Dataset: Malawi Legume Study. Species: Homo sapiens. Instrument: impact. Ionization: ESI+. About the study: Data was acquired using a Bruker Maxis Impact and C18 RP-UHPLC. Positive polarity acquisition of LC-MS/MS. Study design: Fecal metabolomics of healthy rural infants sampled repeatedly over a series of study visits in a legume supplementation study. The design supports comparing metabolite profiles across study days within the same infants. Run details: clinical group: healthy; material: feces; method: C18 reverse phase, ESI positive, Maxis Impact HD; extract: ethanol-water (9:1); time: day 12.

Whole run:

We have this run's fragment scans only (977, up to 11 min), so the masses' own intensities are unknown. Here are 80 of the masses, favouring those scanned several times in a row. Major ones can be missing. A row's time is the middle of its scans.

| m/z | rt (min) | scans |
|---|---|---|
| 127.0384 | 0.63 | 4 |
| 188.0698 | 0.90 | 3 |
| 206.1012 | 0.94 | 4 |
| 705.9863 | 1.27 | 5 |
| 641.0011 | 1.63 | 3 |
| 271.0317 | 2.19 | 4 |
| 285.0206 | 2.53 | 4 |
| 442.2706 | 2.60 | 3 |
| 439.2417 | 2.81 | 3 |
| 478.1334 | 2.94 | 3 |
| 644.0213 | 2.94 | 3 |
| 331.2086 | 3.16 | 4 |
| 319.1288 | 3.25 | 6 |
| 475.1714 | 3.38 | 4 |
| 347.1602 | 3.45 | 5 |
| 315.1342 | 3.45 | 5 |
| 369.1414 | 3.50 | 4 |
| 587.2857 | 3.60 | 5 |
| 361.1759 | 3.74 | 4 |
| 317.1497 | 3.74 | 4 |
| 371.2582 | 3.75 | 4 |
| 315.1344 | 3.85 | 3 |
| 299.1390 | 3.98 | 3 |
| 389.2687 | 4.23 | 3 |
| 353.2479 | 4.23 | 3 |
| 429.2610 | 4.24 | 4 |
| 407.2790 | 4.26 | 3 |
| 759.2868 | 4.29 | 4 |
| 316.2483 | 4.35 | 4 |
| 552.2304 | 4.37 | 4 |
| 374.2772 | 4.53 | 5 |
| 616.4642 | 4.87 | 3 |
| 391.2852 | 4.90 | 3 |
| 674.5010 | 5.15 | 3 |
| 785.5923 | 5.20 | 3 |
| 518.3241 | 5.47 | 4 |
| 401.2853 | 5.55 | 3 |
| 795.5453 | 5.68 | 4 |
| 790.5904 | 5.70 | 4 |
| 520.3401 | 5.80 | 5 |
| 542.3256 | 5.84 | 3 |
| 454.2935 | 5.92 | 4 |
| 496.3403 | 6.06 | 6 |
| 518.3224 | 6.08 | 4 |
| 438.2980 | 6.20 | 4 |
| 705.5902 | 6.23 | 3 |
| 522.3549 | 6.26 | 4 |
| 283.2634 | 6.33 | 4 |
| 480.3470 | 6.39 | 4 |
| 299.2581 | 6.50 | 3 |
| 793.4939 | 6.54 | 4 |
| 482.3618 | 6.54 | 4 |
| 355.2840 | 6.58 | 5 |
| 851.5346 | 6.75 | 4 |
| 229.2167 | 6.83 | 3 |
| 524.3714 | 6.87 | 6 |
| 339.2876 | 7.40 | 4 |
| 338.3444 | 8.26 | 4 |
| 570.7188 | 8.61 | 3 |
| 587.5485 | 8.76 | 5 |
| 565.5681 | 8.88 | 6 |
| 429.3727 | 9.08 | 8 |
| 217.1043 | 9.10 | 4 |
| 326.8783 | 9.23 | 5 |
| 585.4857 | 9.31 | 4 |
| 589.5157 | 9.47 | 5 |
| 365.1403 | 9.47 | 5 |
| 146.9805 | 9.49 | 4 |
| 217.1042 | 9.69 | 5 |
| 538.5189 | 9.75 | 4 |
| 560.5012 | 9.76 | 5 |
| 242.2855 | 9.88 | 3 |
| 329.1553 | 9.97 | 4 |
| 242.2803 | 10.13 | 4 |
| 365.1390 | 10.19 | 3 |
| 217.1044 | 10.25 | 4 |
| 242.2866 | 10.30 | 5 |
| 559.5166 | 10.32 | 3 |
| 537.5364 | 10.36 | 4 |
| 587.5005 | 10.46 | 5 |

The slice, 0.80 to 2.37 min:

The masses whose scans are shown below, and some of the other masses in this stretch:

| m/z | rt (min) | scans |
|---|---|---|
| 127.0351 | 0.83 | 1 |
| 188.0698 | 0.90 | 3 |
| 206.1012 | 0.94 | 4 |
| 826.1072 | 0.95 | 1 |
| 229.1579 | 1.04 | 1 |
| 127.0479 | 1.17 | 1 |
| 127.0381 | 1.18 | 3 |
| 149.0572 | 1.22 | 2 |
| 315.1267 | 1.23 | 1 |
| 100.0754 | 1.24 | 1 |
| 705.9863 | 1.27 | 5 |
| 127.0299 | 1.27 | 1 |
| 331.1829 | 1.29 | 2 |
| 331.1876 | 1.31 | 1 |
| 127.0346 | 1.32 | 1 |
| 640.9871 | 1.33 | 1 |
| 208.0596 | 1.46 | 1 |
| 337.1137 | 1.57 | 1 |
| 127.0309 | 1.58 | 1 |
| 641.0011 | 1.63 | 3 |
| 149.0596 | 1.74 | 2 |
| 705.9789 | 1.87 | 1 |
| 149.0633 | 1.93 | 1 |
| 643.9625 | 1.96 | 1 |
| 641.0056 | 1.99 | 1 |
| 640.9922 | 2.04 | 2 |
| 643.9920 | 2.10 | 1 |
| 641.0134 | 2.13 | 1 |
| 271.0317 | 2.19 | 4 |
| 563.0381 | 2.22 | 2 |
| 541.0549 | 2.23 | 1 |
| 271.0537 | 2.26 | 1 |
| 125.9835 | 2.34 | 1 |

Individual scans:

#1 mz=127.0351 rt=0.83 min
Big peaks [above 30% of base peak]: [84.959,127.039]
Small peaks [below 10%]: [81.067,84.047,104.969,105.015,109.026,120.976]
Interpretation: Reads as inorganic or metal-containing ion. A better scan would help confirm this. (p = 0.57)

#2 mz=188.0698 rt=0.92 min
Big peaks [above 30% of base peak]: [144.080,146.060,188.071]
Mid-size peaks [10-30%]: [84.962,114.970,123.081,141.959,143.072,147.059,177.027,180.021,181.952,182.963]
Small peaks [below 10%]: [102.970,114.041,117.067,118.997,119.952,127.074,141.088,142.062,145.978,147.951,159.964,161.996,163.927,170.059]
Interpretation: Ion formula probably C11H10NO2+.

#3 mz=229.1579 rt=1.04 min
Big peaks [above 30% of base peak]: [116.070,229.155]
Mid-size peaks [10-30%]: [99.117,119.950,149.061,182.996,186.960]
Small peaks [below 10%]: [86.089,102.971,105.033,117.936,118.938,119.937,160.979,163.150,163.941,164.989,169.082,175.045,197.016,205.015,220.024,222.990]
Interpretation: By mass alone: 99.117 C7H15+.

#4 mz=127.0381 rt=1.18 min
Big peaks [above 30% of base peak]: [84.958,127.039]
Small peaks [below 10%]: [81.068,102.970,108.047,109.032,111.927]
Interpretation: Reads as inorganic or metal-containing ion. (p = 0.80)

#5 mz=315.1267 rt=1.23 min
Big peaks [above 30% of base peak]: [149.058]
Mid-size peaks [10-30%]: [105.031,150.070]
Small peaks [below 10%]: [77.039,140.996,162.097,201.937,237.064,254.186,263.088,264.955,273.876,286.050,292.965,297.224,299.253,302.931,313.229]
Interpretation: Tentative formulas, best first: C16H19N4OS+, score 0.09.

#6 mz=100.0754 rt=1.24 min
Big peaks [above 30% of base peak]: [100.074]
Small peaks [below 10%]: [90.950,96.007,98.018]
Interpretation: Ion formula probably C5H10NO+.

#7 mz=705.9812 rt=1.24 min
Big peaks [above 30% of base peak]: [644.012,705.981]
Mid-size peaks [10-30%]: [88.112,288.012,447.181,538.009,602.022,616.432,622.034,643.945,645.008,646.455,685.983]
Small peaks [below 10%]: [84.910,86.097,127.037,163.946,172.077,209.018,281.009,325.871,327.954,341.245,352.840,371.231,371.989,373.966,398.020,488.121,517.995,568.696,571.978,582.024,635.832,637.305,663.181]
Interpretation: By mass alone: 88.112 C5H14N+, 86.097 C5H12N+.

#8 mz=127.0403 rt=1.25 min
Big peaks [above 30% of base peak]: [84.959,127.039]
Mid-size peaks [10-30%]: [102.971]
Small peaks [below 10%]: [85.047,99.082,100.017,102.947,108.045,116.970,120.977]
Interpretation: Reads as inorganic or metal-containing ion. A better scan would help confirm this. (p = 0.76)

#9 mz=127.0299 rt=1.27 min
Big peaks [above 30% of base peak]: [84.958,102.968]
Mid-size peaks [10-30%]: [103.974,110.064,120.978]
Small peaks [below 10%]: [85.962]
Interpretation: Reads as inorganic or metal-containing ion. (p = 0.80)

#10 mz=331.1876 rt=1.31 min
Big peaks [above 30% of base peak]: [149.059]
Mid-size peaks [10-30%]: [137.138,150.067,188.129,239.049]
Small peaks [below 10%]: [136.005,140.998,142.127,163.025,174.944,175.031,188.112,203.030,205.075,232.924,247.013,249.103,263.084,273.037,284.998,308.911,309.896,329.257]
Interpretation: Tentatively 2-(2-heptoxyethoxy)ethyl benzoate, CCCCCCCOCCOCCOC(=O)c1ccccc1 (C18H28O4, [M+Na]+). A better scan would help confirm this. (p = 0.53).
Annotated peaks:
- 149.059 C9H9O2+ (loss of C9H19NaO2)
- 150.067 C9H10O2+•
Ranked candidates for C18H28O4 [M+Na]+:
- 2-(2-heptoxyethoxy)ethyl benzoate, CCCCCCCOCCOCCOC(=O)c1ccccc1 0.53
- not listed 0.47

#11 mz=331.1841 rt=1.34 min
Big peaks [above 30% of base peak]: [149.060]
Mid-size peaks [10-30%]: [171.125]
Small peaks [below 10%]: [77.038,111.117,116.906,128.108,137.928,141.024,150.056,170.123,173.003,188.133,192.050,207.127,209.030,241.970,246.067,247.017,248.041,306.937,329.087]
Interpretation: By mass alone: 111.117 C8H15+, 77.038 C6H5+.

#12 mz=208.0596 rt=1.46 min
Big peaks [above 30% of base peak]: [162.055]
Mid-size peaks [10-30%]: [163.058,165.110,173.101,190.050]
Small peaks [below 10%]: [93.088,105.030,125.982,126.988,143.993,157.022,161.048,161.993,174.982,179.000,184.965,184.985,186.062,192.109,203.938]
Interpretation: Ion C10H10NO4+, likely [M+H]+ of C10H9NO4; structure open. A better scan would help confirm this. (p = 0.88).
Annotated peaks:
- 125.982 C4NO4+ (loss of C6H10)
- 162.055 C9H8NO2+ (loss of CH2O2)
- 190.050 C10H8NO3+ (loss of H2O)

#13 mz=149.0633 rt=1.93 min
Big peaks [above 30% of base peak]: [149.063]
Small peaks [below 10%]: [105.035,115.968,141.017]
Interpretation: Ion formula probably C6H13O2S+. A better scan would help confirm this.

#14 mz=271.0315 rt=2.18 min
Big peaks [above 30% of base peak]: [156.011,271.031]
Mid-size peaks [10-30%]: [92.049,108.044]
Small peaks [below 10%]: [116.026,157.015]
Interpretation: sulfamethizole, C9H10N4O2S2, [M+H]+, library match (level 2). SMILES Cc1nnc(NS(=O)(=O)c2ccc(N)cc2)s1.
Annotated peaks:
- 92.049 C6H6N+ from *c1ccc(N)cc1
- 108.044 C6H6NO+ (loss of C3H5N3OS2)
- 156.011 C6H6NO2S+ from *S(=O)(=O)c1ccc(N)cc1
- 271.031 C9H11N4O2S2+ (precursor)

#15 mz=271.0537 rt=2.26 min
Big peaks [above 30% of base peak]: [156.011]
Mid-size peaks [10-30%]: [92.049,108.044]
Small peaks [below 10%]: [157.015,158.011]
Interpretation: Level 4: C14H10N2O2S | [M+H]+.
Annotated peaks:
- 92.049 C6H6N+ (loss of C8H5NO2S)
- 108.044 C6H6NO+ (loss of C8H5NOS)
- 156.011 C6H6NO2S+ (loss of C8H5N)

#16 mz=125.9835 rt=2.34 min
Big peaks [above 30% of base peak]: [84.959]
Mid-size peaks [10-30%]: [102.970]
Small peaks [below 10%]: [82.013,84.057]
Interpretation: Reads as inorganic or metal-containing ion. (p = 0.80)

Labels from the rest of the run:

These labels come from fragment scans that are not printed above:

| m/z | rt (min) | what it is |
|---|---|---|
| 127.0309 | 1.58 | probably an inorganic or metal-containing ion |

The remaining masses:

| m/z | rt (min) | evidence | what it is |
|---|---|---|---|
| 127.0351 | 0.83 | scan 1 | probably an inorganic or metal-containing ion |
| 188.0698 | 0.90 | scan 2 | tentatively C11H10NO2+ |
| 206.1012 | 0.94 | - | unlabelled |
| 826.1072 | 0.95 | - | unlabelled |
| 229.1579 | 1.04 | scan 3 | unlabelled |
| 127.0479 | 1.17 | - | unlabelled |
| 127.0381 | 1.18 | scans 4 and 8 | probably an inorganic or metal-containing ion |
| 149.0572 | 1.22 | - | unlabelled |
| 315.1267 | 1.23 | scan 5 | unlabelled |
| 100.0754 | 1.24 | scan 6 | tentatively C5H10NO+ |
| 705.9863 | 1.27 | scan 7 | unlabelled |
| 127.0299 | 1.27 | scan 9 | probably an inorganic or metal-containing ion |
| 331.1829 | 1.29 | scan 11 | unlabelled |
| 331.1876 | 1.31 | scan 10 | tentatively 2-(2-heptoxyethoxy)ethyl benzoate, C18H28O4 [M+Na]+, usually a lab contaminant |
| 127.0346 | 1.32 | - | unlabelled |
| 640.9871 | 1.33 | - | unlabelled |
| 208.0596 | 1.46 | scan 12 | probably C10H9NO4 [M+H]+ |
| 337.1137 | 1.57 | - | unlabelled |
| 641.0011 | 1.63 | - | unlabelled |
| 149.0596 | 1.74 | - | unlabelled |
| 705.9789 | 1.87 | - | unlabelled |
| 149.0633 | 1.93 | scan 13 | tentatively C6H13O2S+ |
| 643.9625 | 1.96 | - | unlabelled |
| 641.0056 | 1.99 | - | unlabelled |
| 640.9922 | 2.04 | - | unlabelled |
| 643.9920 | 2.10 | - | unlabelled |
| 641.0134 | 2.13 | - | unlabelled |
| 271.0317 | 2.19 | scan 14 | putatively sulfamethizole, C9H10N4O2S2 [M+H]+, often an added standard |
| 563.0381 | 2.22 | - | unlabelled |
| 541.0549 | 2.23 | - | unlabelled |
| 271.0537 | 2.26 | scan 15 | probably C14H10N2O2S [M+H]+ |
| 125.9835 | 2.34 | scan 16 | probably an inorganic or metal-containing ion |